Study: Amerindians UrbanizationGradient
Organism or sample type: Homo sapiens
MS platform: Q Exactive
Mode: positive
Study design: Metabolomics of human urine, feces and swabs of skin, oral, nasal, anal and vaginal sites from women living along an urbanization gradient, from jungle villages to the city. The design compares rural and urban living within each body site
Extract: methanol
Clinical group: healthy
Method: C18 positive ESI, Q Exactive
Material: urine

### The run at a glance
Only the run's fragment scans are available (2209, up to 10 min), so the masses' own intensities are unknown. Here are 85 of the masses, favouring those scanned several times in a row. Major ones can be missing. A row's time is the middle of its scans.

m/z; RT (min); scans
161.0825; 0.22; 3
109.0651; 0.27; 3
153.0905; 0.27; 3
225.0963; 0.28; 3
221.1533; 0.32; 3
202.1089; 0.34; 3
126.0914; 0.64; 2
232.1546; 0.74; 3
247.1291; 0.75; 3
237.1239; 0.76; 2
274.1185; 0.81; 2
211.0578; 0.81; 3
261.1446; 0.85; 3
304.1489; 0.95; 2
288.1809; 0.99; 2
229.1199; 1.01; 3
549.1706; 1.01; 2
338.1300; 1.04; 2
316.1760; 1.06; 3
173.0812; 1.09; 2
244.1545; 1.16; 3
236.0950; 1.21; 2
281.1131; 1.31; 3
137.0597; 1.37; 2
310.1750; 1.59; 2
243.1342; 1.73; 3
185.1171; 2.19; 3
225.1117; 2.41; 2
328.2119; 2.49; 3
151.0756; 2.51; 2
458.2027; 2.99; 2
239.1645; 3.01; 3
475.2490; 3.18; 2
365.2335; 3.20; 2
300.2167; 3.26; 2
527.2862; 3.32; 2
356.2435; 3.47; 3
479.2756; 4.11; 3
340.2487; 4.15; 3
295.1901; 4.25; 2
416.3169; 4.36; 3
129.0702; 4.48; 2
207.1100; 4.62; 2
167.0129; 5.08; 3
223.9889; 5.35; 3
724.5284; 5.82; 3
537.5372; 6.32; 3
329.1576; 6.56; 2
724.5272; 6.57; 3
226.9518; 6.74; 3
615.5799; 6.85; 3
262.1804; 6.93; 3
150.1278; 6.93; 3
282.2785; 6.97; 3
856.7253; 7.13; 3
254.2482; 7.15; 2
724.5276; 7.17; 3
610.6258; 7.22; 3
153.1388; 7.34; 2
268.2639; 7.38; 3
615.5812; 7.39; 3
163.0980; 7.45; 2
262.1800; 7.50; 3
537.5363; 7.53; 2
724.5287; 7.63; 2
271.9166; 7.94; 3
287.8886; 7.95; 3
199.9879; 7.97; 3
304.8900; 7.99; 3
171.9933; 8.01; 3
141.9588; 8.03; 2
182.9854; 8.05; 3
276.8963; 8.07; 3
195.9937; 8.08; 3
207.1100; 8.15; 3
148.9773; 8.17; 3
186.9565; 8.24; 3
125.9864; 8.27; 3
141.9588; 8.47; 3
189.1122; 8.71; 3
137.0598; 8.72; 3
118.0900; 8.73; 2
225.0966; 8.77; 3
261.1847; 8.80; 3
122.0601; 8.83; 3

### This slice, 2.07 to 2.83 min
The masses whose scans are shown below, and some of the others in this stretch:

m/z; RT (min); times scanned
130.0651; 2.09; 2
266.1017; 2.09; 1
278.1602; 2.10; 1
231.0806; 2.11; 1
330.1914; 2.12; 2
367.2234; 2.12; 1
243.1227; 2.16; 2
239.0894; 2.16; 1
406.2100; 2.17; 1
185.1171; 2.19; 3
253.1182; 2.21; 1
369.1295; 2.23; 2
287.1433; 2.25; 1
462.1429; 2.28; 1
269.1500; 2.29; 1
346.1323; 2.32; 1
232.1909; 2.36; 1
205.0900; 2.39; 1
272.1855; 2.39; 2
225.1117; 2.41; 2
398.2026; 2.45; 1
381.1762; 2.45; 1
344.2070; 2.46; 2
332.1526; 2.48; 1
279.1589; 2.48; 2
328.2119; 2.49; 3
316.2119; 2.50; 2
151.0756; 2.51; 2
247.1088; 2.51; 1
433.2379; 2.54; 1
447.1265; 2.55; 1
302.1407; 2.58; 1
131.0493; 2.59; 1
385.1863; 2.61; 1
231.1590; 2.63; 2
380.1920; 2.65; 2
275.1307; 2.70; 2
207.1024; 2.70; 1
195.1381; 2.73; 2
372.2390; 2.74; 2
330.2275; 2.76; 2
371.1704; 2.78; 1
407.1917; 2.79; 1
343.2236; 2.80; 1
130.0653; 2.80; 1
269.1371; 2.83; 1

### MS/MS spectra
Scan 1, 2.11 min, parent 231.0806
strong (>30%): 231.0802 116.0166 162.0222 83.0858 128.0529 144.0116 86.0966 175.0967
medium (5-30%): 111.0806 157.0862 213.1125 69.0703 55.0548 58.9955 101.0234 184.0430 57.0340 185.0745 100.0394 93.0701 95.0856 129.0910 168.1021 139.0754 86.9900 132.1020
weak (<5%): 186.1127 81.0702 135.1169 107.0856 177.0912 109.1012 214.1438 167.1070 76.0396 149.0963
C9H15N2O3S+; most likely C9H14N2O3S as [M+H]+. No structure assigned. (p = 0.75).
Peak assignments: 231.0802 C9H15N2O3S+ (precursor) | 185.0745 C8H13N2OS+ (loss of CH2O2) | 184.0430 C8H10NO2S+ (loss of CH5NO) | 168.1021 C9H14NO2+ (loss of HNOS) | 162.0222 C5H8NO3S+ (loss of C4H7N) | 157.0862 C8H13O3+ (loss of CH2N2S) | 144.0116 C5H6NO2S+ (loss of C4H9NO) | 139.0754 C8H11O2+ (loss of CH4N2OS) | 132.1020 C6H14NO2+ (loss of C3HNOS) | 129.0910 C7H13O2+ (loss of C2H2N2OS) | 128.0529 C6H10NS+ (loss of C3H5NO3) | 116.0166 C4H6NOS+ (loss of C5H9NO2) | 111.0806 C7H11O+ (loss of C2H4N2O2S) | 109.1012 C8H13+ (loss of CH2N2O3S) | 107.0856 C8H11+ (loss of CH4N2O3S) | 101.0234 C4H5O3+ (loss of C5H10N2S) | 100.0394 C4H6NO2+ (loss of C5H9NOS) | 95.0856 C7H11+ (loss of C2H4N2O3S) | 93.0701 C7H9+ (loss of C2H6N2O3S) | 86.9900 C3H3OS+ (loss of C6H12N2O2) | 86.0966 C5H12N+ (loss of C4H3NO3S) | 83.0858 C6H11+ (loss of C3H4N2O3S) | 81.0702 C6H9+ (loss of C3H6N2O3S) | 76.0396 C2H6NO2+ (loss of C7H9NOS) | 69.0703 C5H9+ (loss of C4H6N2O3S) | 58.9955 C2H3S+ (loss of C7H12N2O3) | 57.0340 C3H5O+ (loss of C6H10N2O2S) | 55.0548 C4H7+ (loss of C5H8N2O3S)

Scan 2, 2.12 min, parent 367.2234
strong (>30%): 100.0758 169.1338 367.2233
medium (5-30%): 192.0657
Tentative composition C19H31N2O5+. Another ion of the same compound would help confirm this. (p = 0.56).
Peak assignments: 367.2233 C19H31N2O5+ (precursor) | 192.0657 C10H10NO3+ (loss of C9H21NO2) | 169.1338 C9H17N2O+ (loss of C10H14O4) | 100.0758 C5H10NO+

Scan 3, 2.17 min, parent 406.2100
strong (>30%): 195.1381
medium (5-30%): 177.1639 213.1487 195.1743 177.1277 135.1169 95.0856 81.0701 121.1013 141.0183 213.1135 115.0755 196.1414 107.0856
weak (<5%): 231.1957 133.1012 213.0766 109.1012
By mass alone: 135.1169 C10H15+, 121.1013 C9H13+, 115.0755 C6H11O2+, 107.0856 C8H11+, 95.0856 C7H11+, 81.0701 C6H9+.

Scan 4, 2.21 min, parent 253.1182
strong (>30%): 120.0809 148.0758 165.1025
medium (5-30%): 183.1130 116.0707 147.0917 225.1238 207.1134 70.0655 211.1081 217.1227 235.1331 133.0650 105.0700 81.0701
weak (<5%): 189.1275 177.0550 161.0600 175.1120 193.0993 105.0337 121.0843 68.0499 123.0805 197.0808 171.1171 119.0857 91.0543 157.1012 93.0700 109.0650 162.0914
C12H17N2O4+; most likely C12H16N2O4 as [M+H]+. No structure assigned. (p = 0.72). Likely class: Carboxylic acids and derivatives.
Peak assignments: 225.1238 C11H17N2O3+ (loss of CO) | 211.1081 C10H15N2O3+ (loss of C2H2O) | 207.1134 C11H15N2O2+ (loss of CH2O2) | 183.1130 C9H15N2O2+ (loss of C3H2O2) | 177.0550 C10H9O3+ (loss of C2H8N2O) | 165.1025 C9H13N2O+ (loss of C3H4O3) | 161.0600 C10H9O2+ (loss of C2H8N2O2) | 148.0758 C9H10NO+ (loss of C3H7NO3) | 147.0917 C9H11N2+ (loss of C3H6O4) | 133.0650 C9H9O+ (loss of C3H8N2O3) | 120.0809 C8H10N+ (loss of C4H7NO4) | 116.0707 C5H10NO2+ (loss of C7H7NO2) | 105.0700 C8H9+ (loss of C4H8N2O4) | 81.0701 C6H9+ (loss of C6H8N2O4) | 70.0655 C4H8N+ (loss of C8H9NO4)
Possible structures for C12H16N2O4 [M+H]+ (probability): CC(=O)NC(CCCn1cccc1C=O)C(=O)O (in silico) 0.17 | none of these 0.83

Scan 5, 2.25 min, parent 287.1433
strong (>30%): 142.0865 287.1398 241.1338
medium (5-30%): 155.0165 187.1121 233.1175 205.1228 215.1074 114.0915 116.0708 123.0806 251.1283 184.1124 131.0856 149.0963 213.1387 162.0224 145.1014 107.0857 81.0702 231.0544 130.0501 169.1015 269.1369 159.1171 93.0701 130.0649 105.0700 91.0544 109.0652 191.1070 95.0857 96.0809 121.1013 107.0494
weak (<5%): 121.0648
By mass alone: 169.1015 C13H13+, 149.0963 C10H13O+, 142.0865 C7H12NO2+, 130.0501 C5H8NO3+, 123.0806 C8H11O+, 121.1013 C9H13+, 116.0708 C5H10NO2+, 114.0915 C6H12NO+, 109.0652 C7H9O+, 107.0857 C8H11+, 107.0494 C7H7O+, 105.0700 C8H9+, 96.0809 C6H10N+, 95.0857 C7H11+, 93.0701 C7H9+, 91.0544 C7H7+, 81.0702 C6H9+.

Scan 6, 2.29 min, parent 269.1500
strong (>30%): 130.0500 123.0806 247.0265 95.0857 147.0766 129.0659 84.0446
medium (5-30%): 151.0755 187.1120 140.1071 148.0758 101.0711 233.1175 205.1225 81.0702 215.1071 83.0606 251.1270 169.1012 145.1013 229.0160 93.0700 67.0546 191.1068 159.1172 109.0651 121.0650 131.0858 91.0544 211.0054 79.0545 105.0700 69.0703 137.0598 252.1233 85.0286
C13H21N2O4+; most likely C13H20N2O4 as [M+H]+. No structure assigned. (p = 0.70).
Peak assignments: 252.1233 C13H18NO4+ (loss of NH3) | 191.1068 C12H15O2+ (loss of CH6N2O2) | 159.1172 C12H15+ (loss of CH6N2O4) | 151.0755 C9H11O2+ (loss of C4H10N2O2) | 148.0758 C9H10NO+ (loss of C4H11NO3) | 147.0766 C5H11N2O3+ (loss of C8H10O) | 145.1013 C11H13+ (loss of C2H8N2O4) | 140.1071 C8H14NO+ (loss of C5H7NO3) | 137.0598 C8H9O2+ (loss of C5H12N2O2) | 131.0858 C10H11+ (loss of C3H10N2O4) | 130.0500 C5H8NO3+ (loss of C8H13NO) | 129.0659 C5H9N2O2+ (loss of C8H12O2) | 123.0806 C8H11O+ (loss of C5H10N2O3) | 121.0650 C8H9O+ (loss of C5H12N2O3) | 109.0651 C7H9O+ (loss of C6H12N2O3) | 105.0700 C8H9+ (loss of C5H12N2O4) | 101.0711 C4H9N2O+ (loss of C9H12O3) | 95.0857 C7H11+ (loss of C6H10N2O4) | 93.0700 C7H9+ (loss of C6H12N2O4) | 91.0544 C7H7+ (loss of C6H14N2O4) | 85.0286 C4H5O2+ (loss of C9H16N2O2) | 84.0446 C4H6NO+ (loss of C9H15NO3) | 83.0606 C4H7N2+ (loss of C9H14O4) | 81.0702 C6H9+ (loss of C7H12N2O4) | 79.0545 C6H7+ (loss of C7H14N2O4) | 69.0703 C5H9+ | 67.0546 C5H7+

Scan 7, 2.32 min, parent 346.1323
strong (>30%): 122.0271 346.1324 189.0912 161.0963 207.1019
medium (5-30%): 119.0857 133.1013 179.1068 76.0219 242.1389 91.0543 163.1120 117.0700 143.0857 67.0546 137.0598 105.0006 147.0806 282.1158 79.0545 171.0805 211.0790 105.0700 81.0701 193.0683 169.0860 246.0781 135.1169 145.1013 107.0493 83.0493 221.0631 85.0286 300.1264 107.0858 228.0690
C15H24NO6S+; most likely C15H23NO6S as [M+H]+. No structure assigned. (p = 0.82).
Peak assignments: 346.1324 C15H24NO6S+ (precursor) | 300.1264 C14H22NO4S+ (loss of CH2O2) | 282.1158 C14H20NO3S+ (loss of CH2O2 + H2O) | 242.1389 C12H20NO4+ (loss of C3H4O2S) | 228.0690 C10H14NO3S+ (loss of C5H10O3) | 221.0631 C12H13O2S+ | 211.0790 C11H15O2S+ (loss of C4H9NO4) | 207.1019 C12H15O3+ (loss of C3H9NO3S) | 193.0683 C11H13OS+ (loss of C4H11NO5) | 189.0912 C12H13O2+ | 179.1068 C11H15O2+ (loss of C4H9NO4S) | 171.0805 C12H11O+ | 169.0860 C9H13O3+ (loss of C6H11NO3S) | 163.1120 C11H15O+ (loss of C4H9NO5S) | 161.0963 C11H13O+ (loss of C4H11NO5S) | 147.0806 C10H11O+ (loss of C5H13NO5S) | 145.1013 C11H13+ | 143.0857 C11H11+ | 137.0598 C8H9O2+ | 135.1169 C10H15+ | 133.1013 C10H13+ | 122.0271 C3H8NO2S+ | 119.0857 C9H11+ | 117.0700 C9H9+ | 107.0858 C8H11+ | 107.0493 C7H7O+ | 105.0700 C8H9+ | 105.0006 C3H5O2S+ | 91.0543 C7H7+ | 85.0286 C4H5O2+ | 83.0493 C5H7O+ | 81.0701 C6H9+ | 79.0545 C6H7+ | 76.0219 C2H6NS+ | 67.0546 C5H7+

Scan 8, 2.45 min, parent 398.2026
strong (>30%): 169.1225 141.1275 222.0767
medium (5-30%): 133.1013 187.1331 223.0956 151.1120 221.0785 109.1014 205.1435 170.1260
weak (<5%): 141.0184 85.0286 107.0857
C16H32NO10+; most likely C16H28O10 as [M+NH4]+. No structure assigned. (p = 0.97).
Peak assignments: 205.1435 C10H21O4+ (loss of C6H11NO6) | 187.1331 C10H19O3+ | 169.1225 C10H17O2+ | 151.1120 C10H15O+ | 141.1275 C9H17O+ | 141.0184 C6H5O4+ | 133.1013 C10H13+ | 109.1014 C8H13+

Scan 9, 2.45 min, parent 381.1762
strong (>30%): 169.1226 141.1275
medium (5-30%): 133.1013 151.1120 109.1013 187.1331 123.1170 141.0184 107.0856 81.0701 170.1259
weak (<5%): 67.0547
Elutes with scan 8, and together they fit one molecule, C16H28O10, as [M+NH4]+ there and [M+H]+ here. So this ion is probably C16H29O10+.
Peak assignments: 187.1331 C10H19O3+ (loss of C6H10O7) | 169.1226 C10H17O2+ | 151.1120 C10H15O+ | 141.1275 C9H17O+ | 141.0184 C6H5O4+ | 133.1013 C10H13+ | 123.1170 C9H15+ | 109.1013 C8H13+ | 107.0856 C8H11+ | 81.0701 C6H9+

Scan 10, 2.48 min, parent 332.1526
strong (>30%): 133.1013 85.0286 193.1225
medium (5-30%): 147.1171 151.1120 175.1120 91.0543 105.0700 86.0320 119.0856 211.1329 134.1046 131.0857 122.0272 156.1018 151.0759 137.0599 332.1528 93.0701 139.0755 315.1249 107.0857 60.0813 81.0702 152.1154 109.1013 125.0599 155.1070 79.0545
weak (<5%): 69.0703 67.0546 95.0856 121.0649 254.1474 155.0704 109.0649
The ion is C15H26NO5S+. (p = 0.99).
Peak assignments: 332.1528 C15H26NO5S+ (precursor) | 211.1329 C12H19O3+ (loss of C3H7NO2S) | 193.1225 C12H17O2+ (loss of C3H9NO3S) | 175.1120 C12H15O+ | 156.1018 C8H14NO2+ (loss of C7H12O3S) | 155.1070 C9H15O2+ (loss of C6H11NO3S) | 151.1120 C10H15O+ (loss of C5H11NO4S) | 151.0759 C9H11O2+ (loss of C6H15NO3S) | 147.1171 C11H15+ (loss of C4H11NO5S) | 139.0755 C8H11O2+ (loss of C7H15NO3S) | 137.0599 C8H9O2+ (loss of C7H17NO3S) | 133.1013 C10H13+ (loss of C5H13NO5S) | 131.0857 C10H11+ | 125.0599 C7H9O2+ | 122.0272 C3H8NO2S+ | 119.0856 C9H11+ | 109.1013 C8H13+ | 107.0857 C8H11+ | 105.0700 C8H9+ | 93.0701 C7H9+ | 91.0543 C7H7+ | 85.0286 C4H5O2+ | 81.0702 C6H9+ | 79.0545 C6H7+ | 69.0703 C5H9+ | 67.0546 C5H7+ | 60.0813 C3H10N+

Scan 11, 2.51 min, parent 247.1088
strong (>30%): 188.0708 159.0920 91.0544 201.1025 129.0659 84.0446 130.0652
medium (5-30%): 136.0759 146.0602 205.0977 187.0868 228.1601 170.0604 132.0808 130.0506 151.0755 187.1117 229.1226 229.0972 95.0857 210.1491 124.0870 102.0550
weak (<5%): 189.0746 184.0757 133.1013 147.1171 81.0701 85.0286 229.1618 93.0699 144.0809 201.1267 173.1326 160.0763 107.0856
Tentative: N-Acetyltryptophan (C13H14N2O3, [M+H]+), CC(=O)NC(Cc1c[nH]c2ccccc12)C(=O)O, or a close isomer.
Peak assignments: 229.0972 C13H13N2O2+ (loss of H2O) | 205.0977 C11H13N2O2+ (loss of C2H2O) | 201.1025 C12H13N2O+ (loss of CH2O2) | 188.0708 C11H10NO2+ (loss of C2H5NO) | 187.0868 C11H11N2O+ (loss of C2H4O2) | 184.0757 C12H10NO+ (loss of CH5NO2) | 170.0604 C11H8NO+ (loss of C2H7NO2) | 160.0763 C10H10NO+ (loss of C3H5NO2) | 159.0920 C10H11N2+ (loss of C3H4O3) | 146.0602 C9H8NO+ (loss of C4H7NO2) | 144.0809 C10H10N+ (loss of C3H5NO3) | 132.0808 C9H10N+ (loss of C4H5NO3) | 130.0652 C9H8N+ (loss of C4H7NO3)

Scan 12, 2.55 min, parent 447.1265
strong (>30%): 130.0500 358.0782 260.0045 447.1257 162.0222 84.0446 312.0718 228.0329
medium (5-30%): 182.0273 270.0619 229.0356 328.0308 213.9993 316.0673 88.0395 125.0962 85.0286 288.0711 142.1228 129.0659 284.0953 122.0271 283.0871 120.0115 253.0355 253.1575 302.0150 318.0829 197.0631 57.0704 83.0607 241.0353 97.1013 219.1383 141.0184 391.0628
C18H27N2O7S2+; most likely C18H26N2O7S2 as [M+H]+. No structure assigned. (p = 0.95).
Peak assignments: 447.1257 C18H27N2O7S2+ (precursor) | 391.0628 C14H19N2O7S2+ (loss of C4H8) | 358.0782 C15H20NO5S2+ (loss of C3H7NO2) | 328.0308 C13H14NO5S2+ (loss of C5H13NO2) | 318.0829 C13H20NO4S2+ (loss of C5H7NO3) | 316.0673 C13H18NO4S2+ (loss of C5H9NO3) | 312.0718 C14H18NO3S2+ (loss of C4H9NO4) | 302.0150 C11H12NO5S2+ (loss of C7H15NO2) | 284.0953 C13H18NO4S+ (loss of C5H9NO3S) | 283.0871 C13H17NO4S+• | 260.0045 C9H10NO4S2+ (loss of C9H17NO3) | 228.0329 C9H10NO4S+ | 219.1383 C14H19O2+ | 197.0631 C10H13O2S+ | 182.0273 C8H8NO2S+ | 162.0222 C5H8NO3S+ | 142.1228 C8H16NO+ | 141.0184 C6H5O4+ | 130.0500 C5H8NO3+ | 129.0659 C5H9N2O2+ | 125.0962 C8H13O+ | 122.0271 C3H8NO2S+ | 120.0115 C3H6NO2S+ | 97.1013 C7H13+ | 88.0395 C3H6NO2+ | 85.0286 C4H5O2+ | 84.0446 C4H6NO+ | 83.0607 C4H7N2+ | 57.0704 C4H9+

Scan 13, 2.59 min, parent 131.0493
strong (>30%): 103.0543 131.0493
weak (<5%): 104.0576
The ion is C9H7O+. (p = 1.00).
Peak assignments: 131.0493 C9H7O+ (precursor) | 103.0543 C8H7+ (loss of CO)

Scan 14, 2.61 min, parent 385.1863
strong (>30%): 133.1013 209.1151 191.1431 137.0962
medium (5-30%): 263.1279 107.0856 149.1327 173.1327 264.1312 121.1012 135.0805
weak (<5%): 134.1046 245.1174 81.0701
C19H29O8+; most likely C19H28O8 as [M+H]+. No structure assigned. (p = 0.91).
Peak assignments: 263.1279 C15H19O4+ (loss of C4H10O4) | 191.1431 C13H19O+ (loss of C6H10O7) | 173.1327 C13H17+ | 149.1327 C11H17+ | 137.0962 C9H13O+ | 135.0805 C9H11O+ | 133.1013 C10H13+ | 121.1012 C9H13+ | 107.0856 C8H11+
Possible structures for C19H28O8 [M+H]+ (probability): CC1=CC(=O)CC(C)(C)C1C=CC(C)OC1OC(C(=O)O)C(O)C(O)C1O (in silico) 0.13 | none of these 0.87

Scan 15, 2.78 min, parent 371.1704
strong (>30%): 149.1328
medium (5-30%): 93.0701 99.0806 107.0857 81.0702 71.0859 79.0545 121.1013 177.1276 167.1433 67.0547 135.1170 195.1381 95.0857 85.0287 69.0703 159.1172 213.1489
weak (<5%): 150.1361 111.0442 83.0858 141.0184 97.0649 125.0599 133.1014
The ion is C18H27O8+. Another ion of the same compound would help confirm this. (p = 0.97).
Peak assignments: 213.1489 C12H21O3+ (loss of C6H6O5) | 195.1381 C12H19O2+ (loss of C6H8O6) | 177.1276 C12H17O+ (loss of C6H10O7) | 167.1433 C11H19O+ | 159.1172 C12H15+ | 149.1328 C11H17+ | 141.0184 C6H5O4+ | 135.1170 C10H15+ | 121.1013 C9H13+ | 111.0442 C6H7O2+ | 107.0857 C8H11+ | 99.0806 C6H11O+ | 95.0857 C7H11+ | 93.0701 C7H9+ | 85.0287 C4H5O2+ | 83.0858 C6H11+ | 81.0702 C6H9+ | 79.0545 C6H7+ | 71.0859 C5H11+ | 69.0703 C5H9+ | 67.0547 C5H7+

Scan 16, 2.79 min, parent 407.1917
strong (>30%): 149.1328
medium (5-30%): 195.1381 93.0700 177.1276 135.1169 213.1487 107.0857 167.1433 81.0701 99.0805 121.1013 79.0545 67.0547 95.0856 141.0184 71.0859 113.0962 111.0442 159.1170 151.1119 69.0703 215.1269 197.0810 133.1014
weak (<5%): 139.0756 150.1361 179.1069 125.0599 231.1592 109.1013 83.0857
The ion is C18H31O10+. (p = 0.99).
Peak assignments: 213.1487 C12H21O3+ (loss of C6H10O7) | 197.0810 C10H13O4+ | 195.1381 C12H19O2+ | 179.1069 C11H15O2+ | 177.1276 C12H17O+ | 167.1433 C11H19O+ | 159.1170 C12H15+ | 151.1119 C10H15O+ | 149.1328 C11H17+ | 141.0184 C6H5O4+ | 139.0756 C8H11O2+ | 135.1169 C10H15+ | 133.1014 C10H13+ | 121.1013 C9H13+ | 113.0962 C7H13O+ | 111.0442 C6H7O2+ | 107.0857 C8H11+ | 99.0805 C6H11O+ | 95.0856 C7H11+ | 93.0700 C7H9+ | 81.0701 C6H9+ | 79.0545 C6H7+ | 71.0859 C5H11+ | 69.0703 C5H9+ | 67.0547 C5H7+

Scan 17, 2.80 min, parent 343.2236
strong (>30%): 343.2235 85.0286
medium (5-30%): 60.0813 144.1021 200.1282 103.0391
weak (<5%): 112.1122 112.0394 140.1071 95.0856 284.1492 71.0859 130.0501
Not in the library, but it fragments like CAR 8:1 offset by +57.0215 = +C2H3NO. 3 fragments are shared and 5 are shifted. That gives C17H30N2O5 ([M+H]+). The scaffold is a hypothesis.
Peak assignments: 343.2235 C17H31N2O5+ (precursor) | 284.1492 C14H22NO5+ (loss of C3H9N) | 200.1282 C10H18NO3+ (loss of C7H13NO2) | 144.1021 C7H14NO2+ (loss of C10H17NO3) | 130.0501 C5H8NO3+ | 112.0394 C5H6NO2+ | 85.0286 C4H5O2+ | 60.0813 C3H10N+

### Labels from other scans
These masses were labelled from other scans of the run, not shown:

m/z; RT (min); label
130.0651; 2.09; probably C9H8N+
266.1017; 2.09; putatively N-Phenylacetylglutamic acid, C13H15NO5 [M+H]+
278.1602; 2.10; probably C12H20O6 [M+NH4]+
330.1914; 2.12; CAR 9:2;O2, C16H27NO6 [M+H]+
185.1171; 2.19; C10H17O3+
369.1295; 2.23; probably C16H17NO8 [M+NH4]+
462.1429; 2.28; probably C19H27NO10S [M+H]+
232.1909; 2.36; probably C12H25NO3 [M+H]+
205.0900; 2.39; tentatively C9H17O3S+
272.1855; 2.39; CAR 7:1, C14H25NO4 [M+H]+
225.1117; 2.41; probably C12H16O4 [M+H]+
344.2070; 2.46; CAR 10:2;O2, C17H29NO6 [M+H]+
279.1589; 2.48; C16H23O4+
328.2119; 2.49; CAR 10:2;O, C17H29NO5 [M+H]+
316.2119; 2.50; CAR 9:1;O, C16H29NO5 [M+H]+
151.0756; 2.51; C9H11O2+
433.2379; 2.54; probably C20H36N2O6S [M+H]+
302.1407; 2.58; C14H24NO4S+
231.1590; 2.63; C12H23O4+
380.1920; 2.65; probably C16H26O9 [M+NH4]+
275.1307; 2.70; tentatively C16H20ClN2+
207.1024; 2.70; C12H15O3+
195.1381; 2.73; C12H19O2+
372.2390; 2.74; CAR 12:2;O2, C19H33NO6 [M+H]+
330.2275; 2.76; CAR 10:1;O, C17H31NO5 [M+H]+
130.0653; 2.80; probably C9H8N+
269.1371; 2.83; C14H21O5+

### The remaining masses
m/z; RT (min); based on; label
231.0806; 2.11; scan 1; probably C9H14N2O3S [M+H]+
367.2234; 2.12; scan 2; tentatively C19H31N2O5+
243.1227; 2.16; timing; probably [M+H-H2O]+ of the molecule that gives 278.1602 (C12H20O6)
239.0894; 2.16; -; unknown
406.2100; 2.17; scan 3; unknown
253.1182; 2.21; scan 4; probably C12H16N2O4 [M+H]+
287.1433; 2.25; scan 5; unknown
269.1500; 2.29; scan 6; probably C13H20N2O4 [M+H]+
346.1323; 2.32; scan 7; probably C15H23NO6S [M+H]+
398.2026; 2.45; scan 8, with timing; probably [M+NH4]+ of the molecule that gives 381.1762 (C16H28O10)
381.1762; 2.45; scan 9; probably C16H28O10 [M+H]+
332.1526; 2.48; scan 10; C15H26NO5S+
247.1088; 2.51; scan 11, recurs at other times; tentatively N-Acetyltryptophan or an isomer, C13H14N2O3 [M+H]+ (perhaps background, or a peak's tail)
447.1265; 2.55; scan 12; probably C18H26N2O7S2 [M+H]+
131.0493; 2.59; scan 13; C9H7O+
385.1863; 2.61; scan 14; probably C19H28O8 [M+H]+
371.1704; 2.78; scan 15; probably C18H27O8+
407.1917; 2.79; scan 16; C18H31O10+
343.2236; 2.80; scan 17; probably C17H30N2O5 [M+H]+

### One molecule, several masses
- At 2.10 min, 2 masses probably come from one molecule, C12H20O6: 278.1602 [M+NH4]+ and 243.1227 [M+H-H2O]+.
- At 2.45 min, 2 masses probably come from one molecule, C16H28O10: 381.1762 [M+H]+ and 398.2026 [M+NH4]+.